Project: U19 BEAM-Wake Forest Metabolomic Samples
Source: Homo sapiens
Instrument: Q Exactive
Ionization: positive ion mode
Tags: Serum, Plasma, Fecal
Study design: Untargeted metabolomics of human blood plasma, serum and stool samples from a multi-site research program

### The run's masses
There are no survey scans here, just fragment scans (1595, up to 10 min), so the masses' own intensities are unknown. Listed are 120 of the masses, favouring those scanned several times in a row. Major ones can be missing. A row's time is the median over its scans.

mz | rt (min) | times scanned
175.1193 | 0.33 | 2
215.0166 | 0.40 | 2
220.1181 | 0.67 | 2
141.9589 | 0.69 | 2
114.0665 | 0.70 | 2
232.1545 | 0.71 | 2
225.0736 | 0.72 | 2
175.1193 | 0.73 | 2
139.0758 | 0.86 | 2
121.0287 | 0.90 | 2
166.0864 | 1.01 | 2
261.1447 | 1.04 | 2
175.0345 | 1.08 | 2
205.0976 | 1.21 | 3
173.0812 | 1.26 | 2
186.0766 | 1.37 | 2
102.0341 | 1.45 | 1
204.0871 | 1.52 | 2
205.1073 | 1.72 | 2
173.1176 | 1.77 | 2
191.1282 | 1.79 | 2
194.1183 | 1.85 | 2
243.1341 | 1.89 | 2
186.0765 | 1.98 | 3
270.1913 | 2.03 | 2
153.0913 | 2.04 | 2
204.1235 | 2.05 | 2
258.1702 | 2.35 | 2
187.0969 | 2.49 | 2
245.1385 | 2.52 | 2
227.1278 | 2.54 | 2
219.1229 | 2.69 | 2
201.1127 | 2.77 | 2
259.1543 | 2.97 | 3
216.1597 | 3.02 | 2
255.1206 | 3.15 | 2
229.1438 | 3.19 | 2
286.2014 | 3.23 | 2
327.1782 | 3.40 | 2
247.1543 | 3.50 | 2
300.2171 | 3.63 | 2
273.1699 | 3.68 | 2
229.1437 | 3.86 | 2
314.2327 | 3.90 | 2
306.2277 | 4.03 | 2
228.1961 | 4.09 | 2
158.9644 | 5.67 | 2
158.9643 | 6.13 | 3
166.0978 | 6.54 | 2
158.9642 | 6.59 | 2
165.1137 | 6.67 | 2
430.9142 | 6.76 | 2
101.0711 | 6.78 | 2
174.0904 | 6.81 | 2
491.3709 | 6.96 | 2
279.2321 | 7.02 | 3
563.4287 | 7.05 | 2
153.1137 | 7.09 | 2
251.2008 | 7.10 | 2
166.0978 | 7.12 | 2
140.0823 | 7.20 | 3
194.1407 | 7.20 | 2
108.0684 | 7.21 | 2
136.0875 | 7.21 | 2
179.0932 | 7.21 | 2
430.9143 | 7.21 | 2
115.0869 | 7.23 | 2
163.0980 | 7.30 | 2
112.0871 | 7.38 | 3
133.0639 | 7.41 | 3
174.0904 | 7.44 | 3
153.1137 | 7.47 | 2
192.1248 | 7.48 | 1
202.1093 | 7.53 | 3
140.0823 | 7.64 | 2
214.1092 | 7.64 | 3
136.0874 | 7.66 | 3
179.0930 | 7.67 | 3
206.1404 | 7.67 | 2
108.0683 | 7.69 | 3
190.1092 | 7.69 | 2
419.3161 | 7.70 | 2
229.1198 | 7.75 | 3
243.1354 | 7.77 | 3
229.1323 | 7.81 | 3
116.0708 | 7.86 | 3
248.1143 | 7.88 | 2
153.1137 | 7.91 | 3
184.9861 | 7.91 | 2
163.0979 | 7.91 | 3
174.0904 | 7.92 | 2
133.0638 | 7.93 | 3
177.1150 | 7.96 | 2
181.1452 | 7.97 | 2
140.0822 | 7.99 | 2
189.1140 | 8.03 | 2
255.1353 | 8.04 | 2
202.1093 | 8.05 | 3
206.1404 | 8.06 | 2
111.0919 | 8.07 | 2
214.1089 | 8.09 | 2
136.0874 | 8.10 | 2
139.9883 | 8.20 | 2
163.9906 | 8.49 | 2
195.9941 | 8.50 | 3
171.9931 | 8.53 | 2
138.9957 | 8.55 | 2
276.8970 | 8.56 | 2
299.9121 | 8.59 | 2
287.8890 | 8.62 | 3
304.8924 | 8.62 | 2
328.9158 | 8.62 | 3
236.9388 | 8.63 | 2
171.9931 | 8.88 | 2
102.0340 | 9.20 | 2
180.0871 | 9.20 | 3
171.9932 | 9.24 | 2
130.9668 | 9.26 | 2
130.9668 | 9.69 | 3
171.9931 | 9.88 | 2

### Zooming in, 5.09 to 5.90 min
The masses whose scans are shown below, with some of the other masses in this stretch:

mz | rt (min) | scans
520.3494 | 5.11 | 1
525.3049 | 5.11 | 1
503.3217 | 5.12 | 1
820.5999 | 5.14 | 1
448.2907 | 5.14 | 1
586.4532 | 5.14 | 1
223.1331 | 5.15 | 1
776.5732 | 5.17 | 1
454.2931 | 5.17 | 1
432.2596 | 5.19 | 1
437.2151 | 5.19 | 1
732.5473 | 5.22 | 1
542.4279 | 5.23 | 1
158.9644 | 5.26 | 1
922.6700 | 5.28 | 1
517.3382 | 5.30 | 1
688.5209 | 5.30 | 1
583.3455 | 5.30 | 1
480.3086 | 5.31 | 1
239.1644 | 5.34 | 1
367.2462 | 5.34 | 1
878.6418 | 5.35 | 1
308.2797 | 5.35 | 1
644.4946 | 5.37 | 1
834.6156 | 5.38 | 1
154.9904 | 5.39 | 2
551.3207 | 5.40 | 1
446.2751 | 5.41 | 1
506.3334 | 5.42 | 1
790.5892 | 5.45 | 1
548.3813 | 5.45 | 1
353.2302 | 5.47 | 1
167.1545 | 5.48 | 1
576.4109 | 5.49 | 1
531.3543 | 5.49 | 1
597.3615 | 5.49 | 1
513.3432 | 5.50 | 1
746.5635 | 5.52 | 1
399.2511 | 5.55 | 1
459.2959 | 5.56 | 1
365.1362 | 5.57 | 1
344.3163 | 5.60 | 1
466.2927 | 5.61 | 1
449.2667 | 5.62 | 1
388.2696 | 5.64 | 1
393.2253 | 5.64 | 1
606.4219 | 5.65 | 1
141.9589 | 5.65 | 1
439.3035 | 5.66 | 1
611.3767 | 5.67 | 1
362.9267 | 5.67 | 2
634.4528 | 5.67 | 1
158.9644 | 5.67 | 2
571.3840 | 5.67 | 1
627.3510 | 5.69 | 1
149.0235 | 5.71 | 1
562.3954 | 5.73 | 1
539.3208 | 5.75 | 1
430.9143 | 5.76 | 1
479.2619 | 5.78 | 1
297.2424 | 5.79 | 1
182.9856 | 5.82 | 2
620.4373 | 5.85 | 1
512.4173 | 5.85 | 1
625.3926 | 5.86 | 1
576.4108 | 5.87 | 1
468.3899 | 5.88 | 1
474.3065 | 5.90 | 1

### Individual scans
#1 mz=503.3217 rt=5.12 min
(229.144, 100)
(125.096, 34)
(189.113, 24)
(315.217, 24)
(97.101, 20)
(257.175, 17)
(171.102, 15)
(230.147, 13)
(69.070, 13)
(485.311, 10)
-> Likely formula C26H46O9 ([M+H]+, ion C26H47O9+). (p = 0.79).
Peak formulas, by exact mass: m/z 485.311 C26H45O8+ loss of H2O; m/z 315.217 C17H31O5+; m/z 257.175 C14H25O4+; m/z 229.144 C12H21O4+; m/z 189.113 C9H17O4+; m/z 171.102 C9H15O3+; m/z 125.096 C8H13O+; m/z 97.101 C7H13+; m/z 69.070 C5H9+

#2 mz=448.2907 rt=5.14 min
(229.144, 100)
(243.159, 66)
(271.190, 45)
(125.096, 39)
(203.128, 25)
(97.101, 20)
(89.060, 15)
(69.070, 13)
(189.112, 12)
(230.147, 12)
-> Likely formula C22H38O8 ([M+NH4]+, ion C22H42NO8+). (p = 0.97).
Peak formulas, by exact mass: m/z 271.190 C15H27O4+; m/z 243.159 C13H23O4+; m/z 229.144 C12H21O4+; m/z 203.128 C10H19O4+; m/z 189.112 C9H17O4+; m/z 125.096 C8H13O+; m/z 97.101 C7H13+; m/z 89.060 C4H9O2+; m/z 69.070 C5H9+

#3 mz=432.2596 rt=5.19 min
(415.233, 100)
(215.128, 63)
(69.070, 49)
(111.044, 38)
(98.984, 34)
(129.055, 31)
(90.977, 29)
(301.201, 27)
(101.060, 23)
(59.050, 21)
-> Ion formula probably C21H38NO8+. (p = 0.88).
Peak formulas, by exact mass: m/z 415.233 C21H35O8+ loss of NH3; m/z 301.201 C16H29O5+; m/z 215.128 C11H19O4+; m/z 129.055 C6H9O3+; m/z 111.044 C6H7O2+; m/z 101.060 C5H9O2+; m/z 69.070 C5H9+; m/z 59.050 C3H7O+

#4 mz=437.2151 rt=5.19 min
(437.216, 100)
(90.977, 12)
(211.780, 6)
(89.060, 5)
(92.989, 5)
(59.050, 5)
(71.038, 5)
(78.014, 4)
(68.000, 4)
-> Ion formula probably C21H34NaO8+. This ion alone may not settle the call.

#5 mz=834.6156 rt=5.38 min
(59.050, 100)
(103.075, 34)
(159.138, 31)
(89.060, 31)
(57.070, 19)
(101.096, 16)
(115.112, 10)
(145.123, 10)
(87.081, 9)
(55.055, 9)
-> Likely formula C41H84O15 ([M+NH4]+, ion C41H88NO15+). (p = 0.75).
Peak formulas, by exact mass: m/z 159.138 C9H19O2+; m/z 145.123 C8H17O2+; m/z 115.112 C7H15O+; m/z 103.075 C5H11O2+; m/z 101.096 C6H13O+; m/z 89.060 C4H9O2+; m/z 87.081 C5H11O+; m/z 59.050 C3H7O+; m/z 57.070 C4H9+; m/z 55.055 C4H7+

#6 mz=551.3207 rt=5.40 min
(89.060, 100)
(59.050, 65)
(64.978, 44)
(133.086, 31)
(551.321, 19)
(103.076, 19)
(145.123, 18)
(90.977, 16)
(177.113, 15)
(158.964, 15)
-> Small ions: 145.123 C8H17O2+, 133.086 C6H13O3+, 103.076 C5H11O2+, 89.060 C4H9O2+, 59.050 C3H7O+. Often a marker: 133.086 (polyethylene glycol unit), 89.060 (polyethylene glycol unit); isomers are possible.

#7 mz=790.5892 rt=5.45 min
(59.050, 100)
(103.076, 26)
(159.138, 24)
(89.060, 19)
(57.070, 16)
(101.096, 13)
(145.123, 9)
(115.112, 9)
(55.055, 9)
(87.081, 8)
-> Likely formula C39H80O14 ([M+NH4]+, ion C39H84NO14+). (p = 0.80). Class: Organooxygen compounds.
Peak formulas, by exact mass: m/z 159.138 C9H19O2+; m/z 145.123 C8H17O2+; m/z 115.112 C7H15O+; m/z 103.076 C5H11O2+; m/z 101.096 C6H13O+; m/z 89.060 C4H9O2+; m/z 87.081 C5H11O+; m/z 59.050 C3H7O+; m/z 57.070 C4H9+; m/z 55.055 C4H7+

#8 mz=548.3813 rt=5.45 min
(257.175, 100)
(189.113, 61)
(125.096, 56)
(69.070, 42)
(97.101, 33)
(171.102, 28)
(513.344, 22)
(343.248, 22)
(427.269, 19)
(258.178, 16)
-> Likely formula C28H50O9 ([M+NH4]+, ion C28H54NO9+). (p = 0.76).
Peak formulas, by exact mass: m/z 513.344 C28H49O8+ loss of H2O + NH3; m/z 343.248 C19H35O5+; m/z 257.175 C14H25O4+; m/z 189.113 C9H17O4+; m/z 171.102 C9H15O3+; m/z 125.096 C8H13O+; m/z 97.101 C7H13+; m/z 69.070 C5H9+

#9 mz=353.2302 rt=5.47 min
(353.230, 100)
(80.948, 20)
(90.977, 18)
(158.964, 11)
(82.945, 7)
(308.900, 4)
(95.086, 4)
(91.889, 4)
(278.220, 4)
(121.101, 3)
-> Composition C18H34NaO5+; not identified further. This ion alone may not settle the call.

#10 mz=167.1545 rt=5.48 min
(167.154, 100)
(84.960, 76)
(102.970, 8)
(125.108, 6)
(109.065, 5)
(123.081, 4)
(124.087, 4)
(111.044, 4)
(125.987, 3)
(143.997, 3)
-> Ion formula probably C10H19N2+. This spectrum alone may not be enough to confirm it.

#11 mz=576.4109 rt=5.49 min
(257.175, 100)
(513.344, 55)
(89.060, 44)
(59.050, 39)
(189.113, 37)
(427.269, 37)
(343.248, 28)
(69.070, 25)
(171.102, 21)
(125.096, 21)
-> Likely formula C30H54O9 ([M+NH4]+, ion C30H58NO9+). (p = 0.74).
Peak formulas, by exact mass: m/z 513.344 C28H49O8+; m/z 343.248 C19H35O5+; m/z 257.175 C14H25O4+; m/z 189.113 C9H17O4+; m/z 171.102 C9H15O3+; m/z 125.096 C8H13O+; m/z 89.060 C4H9O2+; m/z 69.070 C5H9+; m/z 59.050 C3H7O+

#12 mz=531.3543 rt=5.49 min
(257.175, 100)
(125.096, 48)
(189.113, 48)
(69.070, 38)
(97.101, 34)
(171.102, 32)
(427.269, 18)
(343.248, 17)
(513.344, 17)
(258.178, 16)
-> Appears at about the same time as scan 8, and together they fit one molecule, C28H50O9, as [M+NH4]+ there and [M+H]+ here. So this ion is probably C28H51O9+.
Peak formulas, by exact mass: m/z 513.344 C28H49O8+ loss of H2O; m/z 427.269 C23H39O7+; m/z 343.248 C19H35O5+; m/z 257.175 C14H25O4+; m/z 189.113 C9H17O4+; m/z 171.102 C9H15O3+; m/z 125.096 C8H13O+; m/z 97.101 C7H13+; m/z 69.070 C5H9+
Candidates for C28H50O9 [M+H]+, with the chance of each: 0.10 CC(C)(CO)COC(=O)CCCCCCCC(=O)OCC(C)(C)COC(=O)CCCCCCCC(=O)O (in silico); 0.90 not listed

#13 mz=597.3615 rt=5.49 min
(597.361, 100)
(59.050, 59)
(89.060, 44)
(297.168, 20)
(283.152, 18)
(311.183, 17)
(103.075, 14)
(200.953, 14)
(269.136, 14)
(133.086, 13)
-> Small ions: 133.086 C6H13O3+, 103.075 C5H11O2+, 89.060 C4H9O2+, 59.050 C3H7O+. Often a marker: 133.086 (polyethylene glycol unit), 89.060 (polyethylene glycol unit); isomers are possible.

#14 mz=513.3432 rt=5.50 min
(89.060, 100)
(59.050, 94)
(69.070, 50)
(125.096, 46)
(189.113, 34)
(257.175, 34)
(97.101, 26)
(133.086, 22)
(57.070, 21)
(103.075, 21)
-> Comes out with scan 8, and the two masses fit one molecule, C28H50O9, as [M+NH4]+ there and [M+H-H2O]+ here. That would make the ion C28H49O8+.
Peak formulas, by exact mass: m/z 257.175 C14H25O4+; m/z 189.113 C9H17O4+; m/z 125.096 C8H13O+; m/z 103.075 C5H11O2+; m/z 97.101 C7H13+; m/z 69.070 C5H9+; m/z 59.050 C3H7O+; m/z 57.070 C4H9+

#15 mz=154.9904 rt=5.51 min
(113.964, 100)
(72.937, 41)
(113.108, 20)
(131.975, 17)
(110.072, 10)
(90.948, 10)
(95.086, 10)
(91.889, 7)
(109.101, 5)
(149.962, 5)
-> Likely iron adduct ion: FeC4H7N2O+. (p = 0.94)

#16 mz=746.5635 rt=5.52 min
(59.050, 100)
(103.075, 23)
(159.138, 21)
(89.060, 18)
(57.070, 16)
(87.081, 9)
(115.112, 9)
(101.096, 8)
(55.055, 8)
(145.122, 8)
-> Likely formula C37H76O13 ([M+NH4]+, ion C37H80NO13+). (p = 0.76). Class: Organooxygen compounds.
Peak formulas, by exact mass: m/z 159.138 C9H19O2+; m/z 145.122 C8H17O2+; m/z 115.112 C7H15O+; m/z 103.075 C5H11O2+; m/z 101.096 C6H13O+; m/z 89.060 C4H9O2+; m/z 87.081 C5H11O+; m/z 59.050 C3H7O+; m/z 57.070 C4H9+; m/z 55.055 C4H7+

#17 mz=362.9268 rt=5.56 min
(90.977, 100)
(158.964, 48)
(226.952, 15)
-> Reads as salt cluster ion. (p = 0.94)

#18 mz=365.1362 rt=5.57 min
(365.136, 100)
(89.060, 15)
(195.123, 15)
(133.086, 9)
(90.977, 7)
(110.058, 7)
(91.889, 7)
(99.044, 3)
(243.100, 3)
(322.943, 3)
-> Composition C20H22NaO5+; not identified further. This scan alone may not settle the call.

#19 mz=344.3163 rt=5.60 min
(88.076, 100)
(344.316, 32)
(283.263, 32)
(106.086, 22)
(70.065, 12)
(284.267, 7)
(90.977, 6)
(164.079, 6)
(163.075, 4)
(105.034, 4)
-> [M+H]+ of C20H41NO3; a weak lead is N,N-bis(2-hydroxyethyl)hexadecanamide, CCCCCCCCCCCCCCCC(=O)N(CCO)CCO or something close to it. (p = 0.65). Class: Fatty Acyls.
Peak formulas, by exact mass: m/z 344.316 C20H42NO3+ (precursor); m/z 283.263 C18H35O2+ loss of C2H7NO; m/z 106.086 C4H12NO2+; m/z 88.076 C4H10NO+; m/z 70.065 C4H8N+

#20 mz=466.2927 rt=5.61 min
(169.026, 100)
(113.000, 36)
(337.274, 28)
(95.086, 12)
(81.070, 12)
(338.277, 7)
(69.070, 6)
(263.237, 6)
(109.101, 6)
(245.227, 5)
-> [M+NH4]+ of C22H41O7P; a weak lead is CCCCCC=CCC=CCCCCCCCC(=O)OCC(O)COP(=O)(O)OC or something close to it. (p = 0.58). Class: Glycerophospholipids.
Peak formulas, by exact mass: m/z 337.274 C21H37O3+; m/z 263.237 C18H31O+; m/z 245.227 C18H29+; m/z 169.026 C4H10O5P+; m/z 113.000 CH6O4P+; m/z 109.101 C8H13+; m/z 95.086 C7H11+; m/z 81.070 C6H9+; m/z 69.070 C5H9+

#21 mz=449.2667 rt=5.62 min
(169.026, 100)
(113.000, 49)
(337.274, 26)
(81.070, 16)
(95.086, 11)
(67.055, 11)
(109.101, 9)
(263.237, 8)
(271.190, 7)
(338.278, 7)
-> Elutes with scan 20, and together they fit one molecule, C22H41O7P, as [M+NH4]+ there and [M+H]+ here. [M+H]+ of C22H41O7P; a weak lead is CCCCCC=CCC=CCCCCCCCC(=O)OCC(O)COP(=O)(O)OC or something close to it. (p = 0.52). Class: Glycerophospholipids.
Peak formulas, by exact mass: m/z 337.274 C21H37O3+; m/z 271.190 C15H27O4+; m/z 263.237 C18H31O+; m/z 169.026 C4H10O5P+; m/z 113.000 CH6O4P+; m/z 109.101 C8H13+; m/z 95.086 C7H11+; m/z 81.070 C6H9+; m/z 67.055 C5H7+
Candidates for C22H41O7P [M+H]+, with the chance of each: 0.42 CCCCCC=CCC=CCCCCCCCC(=O)OCC(O)COP(=O)(O)OC; 0.05 CCCCCC=CCC=CCCCCCCCC(=O)OC(CO)COP(=O)(O)OC (in silico); 0.53 not listed

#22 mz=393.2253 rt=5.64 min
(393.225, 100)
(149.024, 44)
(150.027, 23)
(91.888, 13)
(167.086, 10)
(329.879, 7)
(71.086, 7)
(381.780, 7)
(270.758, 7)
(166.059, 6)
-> Composition C20H34NaO6+; not identified further. This ion alone may not settle the call.

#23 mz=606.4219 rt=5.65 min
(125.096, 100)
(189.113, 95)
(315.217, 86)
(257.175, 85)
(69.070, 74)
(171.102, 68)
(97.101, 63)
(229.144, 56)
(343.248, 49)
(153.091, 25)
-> Likely formula C31H56O10 ([M+NH4]+, ion C31H60NO10+). (p = 0.84).
Peak formulas, by exact mass: m/z 343.248 C19H35O5+; m/z 315.217 C17H31O5+; m/z 257.175 C14H25O4+; m/z 229.144 C12H21O4+; m/z 189.113 C9H17O4+; m/z 171.102 C9H15O3+; m/z 153.091 C9H13O2+; m/z 125.096 C8H13O+; m/z 97.101 C7H13+; m/z 69.070 C5H9+

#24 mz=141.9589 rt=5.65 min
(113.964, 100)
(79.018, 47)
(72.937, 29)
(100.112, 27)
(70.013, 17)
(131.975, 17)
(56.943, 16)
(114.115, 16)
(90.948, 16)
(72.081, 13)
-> Likely iron adduct ion: FeC3H4NO2+. This scan alone may not settle the call. (p = 0.95)

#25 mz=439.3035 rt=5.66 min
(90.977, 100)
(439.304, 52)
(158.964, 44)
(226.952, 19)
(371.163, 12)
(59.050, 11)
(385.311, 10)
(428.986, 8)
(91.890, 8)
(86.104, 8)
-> Small ions: 59.050 C3H7O+.

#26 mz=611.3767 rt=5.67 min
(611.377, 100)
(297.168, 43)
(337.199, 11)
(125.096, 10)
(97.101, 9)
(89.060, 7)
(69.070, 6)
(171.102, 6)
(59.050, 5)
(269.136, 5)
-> Appears at about the same time as scan 23, and the two masses fit one molecule, C31H56O10, as [M+NH4]+ there and [M+Na]+ here. That would make the ion C31H56NaO10+.
Peak formulas, by exact mass: m/z 611.377 C31H56NaO10+ (precursor); m/z 337.199 C17H30NaO5+; m/z 297.168 C14H26NaO5+; m/z 269.136 C12H22NaO5+; m/z 171.102 C9H15O3+; m/z 125.096 C8H13O+; m/z 97.101 C7H13+; m/z 89.060 C4H9O2+; m/z 69.070 C5H9+; m/z 59.050 C3H7O+

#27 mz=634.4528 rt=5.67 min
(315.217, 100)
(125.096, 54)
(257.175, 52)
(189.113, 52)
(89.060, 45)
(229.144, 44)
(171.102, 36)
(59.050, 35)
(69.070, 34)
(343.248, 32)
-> Likely formula C33H60O10 ([M+NH4]+, ion C33H64NO10+). (p = 0.85).
Peak formulas, by exact mass: m/z 343.248 C19H35O5+; m/z 315.217 C17H31O5+; m/z 257.175 C14H25O4+; m/z 229.144 C12H21O4+; m/z 189.113 C9H17O4+; m/z 171.102 C9H15O3+; m/z 125.096 C8H13O+; m/z 89.060 C4H9O2+; m/z 69.070 C5H9+; m/z 59.050 C3H7O+

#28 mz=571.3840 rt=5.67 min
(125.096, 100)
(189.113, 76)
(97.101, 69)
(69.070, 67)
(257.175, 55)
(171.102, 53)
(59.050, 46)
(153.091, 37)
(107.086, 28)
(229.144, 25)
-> Appears at about the same time as scan 23, and the two masses fit one molecule, C31H56O10, as [M+NH4]+ there and [M+H-H2O]+ here. Without that clue: Formula candidates: C31H55O9+ 0.77. Top candidate: [M+H]+ of C31H54O9. If C31H55O9+: fragment formulas: 257.175 C14H25O4+, 229.144 C12H21O4+, 189.113 C9H17O4+, 171.102 C9H15O3+, 153.091 C9H13O2+, 125.096 C8H13O+, 107.086 C8H11+, 97.101 C7H13+, 69.070 C5H9+, 59.050 C3H7O+.

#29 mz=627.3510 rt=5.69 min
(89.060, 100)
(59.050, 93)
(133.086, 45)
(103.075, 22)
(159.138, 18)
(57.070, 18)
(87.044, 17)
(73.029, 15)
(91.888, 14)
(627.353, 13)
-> Elutes with scan 23, and the two masses fit one molecule, C31H56O10, as [M+NH4]+ there and [M+K]+ here. So this ion is probably C31H56KO10+.
Peak formulas, by exact mass: m/z 627.353 C31H56KO10+ (precursor); m/z 159.138 C9H19O2+; m/z 133.086 C6H13O3+; m/z 103.075 C5H11O2+; m/z 89.060 C4H9O2+; m/z 87.044 C4H7O2+; m/z 73.029 C3H5O2+; m/z 59.050 C3H7O+; m/z 57.070 C4H9+

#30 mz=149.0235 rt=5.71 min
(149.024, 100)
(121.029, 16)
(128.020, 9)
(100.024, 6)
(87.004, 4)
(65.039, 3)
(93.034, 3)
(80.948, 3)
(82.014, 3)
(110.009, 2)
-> Composition C8H5O3+; not identified further. This scan alone may not settle the call.

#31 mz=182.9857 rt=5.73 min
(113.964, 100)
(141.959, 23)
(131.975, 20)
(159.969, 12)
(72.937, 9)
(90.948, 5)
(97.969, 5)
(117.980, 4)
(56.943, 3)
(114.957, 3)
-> Reads as inorganic or metal-containing ion. (p = 0.80)

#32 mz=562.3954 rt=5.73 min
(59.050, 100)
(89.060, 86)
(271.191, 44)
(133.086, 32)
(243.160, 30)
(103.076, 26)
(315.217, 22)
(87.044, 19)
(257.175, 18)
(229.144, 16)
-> Ion formula probably C29H56NO9+. (p = 0.53).
Peak formulas, by exact mass: m/z 315.217 C17H31O5+; m/z 271.191 C15H27O4+; m/z 257.175 C14H25O4+; m/z 243.160 C13H23O4+; m/z 229.144 C12H21O4+; m/z 133.086 C6H13O3+; m/z 103.076 C5H11O2+; m/z 89.060 C4H9O2+; m/z 87.044 C4H7O2+; m/z 59.050 C3H7O+

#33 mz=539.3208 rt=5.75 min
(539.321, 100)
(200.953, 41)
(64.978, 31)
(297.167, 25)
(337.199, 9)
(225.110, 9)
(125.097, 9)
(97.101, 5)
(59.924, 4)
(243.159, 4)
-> Small ions: 125.097 C8H13O+, 97.101 C7H13+.

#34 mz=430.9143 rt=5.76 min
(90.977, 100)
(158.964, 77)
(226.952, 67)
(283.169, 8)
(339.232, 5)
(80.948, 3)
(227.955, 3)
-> Reads as salt cluster ion. (p = 0.84)

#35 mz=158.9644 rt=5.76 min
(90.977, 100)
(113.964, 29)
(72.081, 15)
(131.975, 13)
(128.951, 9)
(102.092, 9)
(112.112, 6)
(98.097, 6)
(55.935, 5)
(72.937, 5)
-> Reads as salt cluster ion. This scan alone may not settle the call. (p = 0.78)

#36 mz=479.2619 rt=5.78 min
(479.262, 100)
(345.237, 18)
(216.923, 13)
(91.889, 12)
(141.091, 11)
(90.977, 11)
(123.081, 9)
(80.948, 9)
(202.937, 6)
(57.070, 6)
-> Composition C24H40NaO8+; not identified further. This ion alone may not settle the call.

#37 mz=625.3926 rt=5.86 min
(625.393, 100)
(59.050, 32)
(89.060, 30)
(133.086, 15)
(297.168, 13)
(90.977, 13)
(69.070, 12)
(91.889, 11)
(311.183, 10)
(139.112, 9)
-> Likely formula C32H58O10 ([M+Na]+, ion C32H58NaO10+). This ion alone may not settle the call. (p = 0.72).
Peak formulas, by exact mass: m/z 625.393 C32H58NaO10+ (precursor); m/z 311.183 C15H28NaO5+; m/z 297.168 C14H26NaO5+; m/z 139.112 C9H15O+; m/z 133.086 C6H13O3+; m/z 89.060 C4H9O2+; m/z 69.070 C5H9+; m/z 59.050 C3H7O+

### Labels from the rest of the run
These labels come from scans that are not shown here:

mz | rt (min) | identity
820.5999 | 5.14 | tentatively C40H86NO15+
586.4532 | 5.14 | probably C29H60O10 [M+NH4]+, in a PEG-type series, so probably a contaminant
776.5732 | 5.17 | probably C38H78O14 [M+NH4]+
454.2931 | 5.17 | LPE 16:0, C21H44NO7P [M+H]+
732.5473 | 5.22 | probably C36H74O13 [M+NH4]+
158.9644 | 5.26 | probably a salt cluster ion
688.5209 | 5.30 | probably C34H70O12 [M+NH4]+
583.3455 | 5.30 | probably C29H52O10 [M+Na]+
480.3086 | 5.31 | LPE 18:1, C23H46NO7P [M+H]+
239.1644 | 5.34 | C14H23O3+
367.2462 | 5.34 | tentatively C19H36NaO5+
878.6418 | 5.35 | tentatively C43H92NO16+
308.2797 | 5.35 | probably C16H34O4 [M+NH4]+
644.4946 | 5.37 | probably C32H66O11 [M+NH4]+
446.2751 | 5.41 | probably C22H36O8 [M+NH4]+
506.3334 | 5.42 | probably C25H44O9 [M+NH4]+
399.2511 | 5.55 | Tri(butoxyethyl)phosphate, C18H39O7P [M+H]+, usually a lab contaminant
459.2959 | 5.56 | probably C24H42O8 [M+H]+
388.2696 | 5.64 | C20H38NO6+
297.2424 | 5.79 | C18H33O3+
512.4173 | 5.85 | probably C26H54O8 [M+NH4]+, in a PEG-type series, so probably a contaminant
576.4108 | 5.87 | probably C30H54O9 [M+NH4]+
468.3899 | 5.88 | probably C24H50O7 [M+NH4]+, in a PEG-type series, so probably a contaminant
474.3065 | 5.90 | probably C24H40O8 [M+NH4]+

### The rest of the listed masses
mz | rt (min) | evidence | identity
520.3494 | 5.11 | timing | probably [M+NH4]+ of the molecule that gives 503.3217 (C26H46O9)
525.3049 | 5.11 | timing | probably [M+Na]+ of the molecule that gives 503.3217 (C26H46O9)
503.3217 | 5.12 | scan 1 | probably C26H46O9 [M+H]+
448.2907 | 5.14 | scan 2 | probably C22H38O8 [M+NH4]+
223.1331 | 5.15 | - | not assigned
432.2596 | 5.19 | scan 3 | tentatively C21H38NO8+
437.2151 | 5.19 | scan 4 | tentatively C21H34NaO8+
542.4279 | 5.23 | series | probably an ethoxylated polymer, in a series with steps of C2H4O
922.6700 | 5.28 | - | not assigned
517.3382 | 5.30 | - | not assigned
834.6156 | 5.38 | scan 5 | probably C41H84O15 [M+NH4]+
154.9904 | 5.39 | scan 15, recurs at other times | probably an iron adduct ion (perhaps background, or a peak's tail)
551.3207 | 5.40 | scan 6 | not assigned
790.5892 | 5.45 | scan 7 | probably C39H80O14 [M+NH4]+
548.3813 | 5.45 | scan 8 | probably C28H50O9 [M+NH4]+
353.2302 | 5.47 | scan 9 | probably C18H34NaO5+
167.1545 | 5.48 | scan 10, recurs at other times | tentatively C10H19N2+ (perhaps background, or a peak's tail)
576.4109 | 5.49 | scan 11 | probably C30H54O9 [M+NH4]+
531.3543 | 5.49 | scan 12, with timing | probably [M+H]+ of the molecule that gives 548.3813 (C28H50O9)
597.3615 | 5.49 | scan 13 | not assigned
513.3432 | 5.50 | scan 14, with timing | probably [M+H-H2O]+ of the molecule that gives 548.3813 (C28H50O9)
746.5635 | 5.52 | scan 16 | probably C37H76O13 [M+NH4]+
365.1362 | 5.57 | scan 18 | probably C20H22NaO5+
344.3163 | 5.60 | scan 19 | tentatively N,N-bis(2-hydroxyethyl)hexadecanamide or an isomer, C20H41NO3 [M+H]+, usually a lab contaminant
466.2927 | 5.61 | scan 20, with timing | probably [M+NH4]+ of the molecule that gives 449.2667 (tentatively CCCCCC=CCC=CCCCCCCCC(=O)OCC(O)COP(=O)(O)OC or an isomer)
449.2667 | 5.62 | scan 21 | tentatively CCCCCC=CCC=CCCCCCCCC(=O)OCC(O)COP(=O)(O)OC or an isomer, C22H41O7P [M+H]+
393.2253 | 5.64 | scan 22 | probably C20H34NaO6+
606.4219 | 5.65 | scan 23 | probably C31H56O10 [M+NH4]+
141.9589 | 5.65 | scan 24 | probably an iron adduct ion
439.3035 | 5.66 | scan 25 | not assigned
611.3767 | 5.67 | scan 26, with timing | probably [M+Na]+ of the molecule that gives 606.4219 (C31H56O10)
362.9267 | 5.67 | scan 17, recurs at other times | probably a salt cluster ion (perhaps background, or a peak's tail)
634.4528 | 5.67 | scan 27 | probably C33H60O10 [M+NH4]+
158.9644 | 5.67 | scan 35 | probably a salt cluster ion
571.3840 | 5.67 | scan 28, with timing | probably [M+H-H2O]+ of the molecule that gives 606.4219 (C31H56O10)
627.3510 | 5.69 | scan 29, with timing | probably [M+K]+ of the molecule that gives 606.4219 (C31H56O10)
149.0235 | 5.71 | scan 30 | probably C8H5O3+
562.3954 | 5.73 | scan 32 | tentatively C29H56NO9+
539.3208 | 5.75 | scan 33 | not assigned
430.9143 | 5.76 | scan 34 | probably a salt cluster ion
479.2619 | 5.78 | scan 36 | probably C24H40NaO8+
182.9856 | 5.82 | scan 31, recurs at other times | probably an inorganic or metal-containing ion (perhaps background, or a peak's tail)
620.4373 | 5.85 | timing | probably [M+NH4]+ of the molecule that gives 625.3926 (C32H58O10)
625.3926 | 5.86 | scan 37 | probably C32H58O10 [M+Na]+

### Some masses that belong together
- At 5.12 min, 3 masses probably come from one molecule, C26H46O9: 503.3217 [M+H]+, 525.3049 [M+Na]+ and 520.3494 [M+NH4]+.
- At 5.45 min, 3 masses probably come from one molecule, C28H50O9: 548.3813 [M+NH4]+, 531.3543 [M+H]+ and 513.3432 [M+H-H2O]+.
- At 5.62 min, 2 masses probably come from one molecule, tentatively CCCCCC=CCC=CCCCCCCCC(=O)OCC(O)COP(=O)(O)OC or an isomer (C22H41O7P): 449.2667 [M+H]+ and 466.2927 [M+NH4]+.
- At 5.65 min, 4 masses probably come from one molecule, C31H56O10: 606.4219 [M+NH4]+, 611.3767 [M+Na]+, 627.3510 [M+K]+ and 571.3840 [M+H-H2O]+.
- At 5.86 min, 2 masses probably come from one molecule, C32H58O10: 625.3926 [M+Na]+ and 620.4373 [M+NH4]+.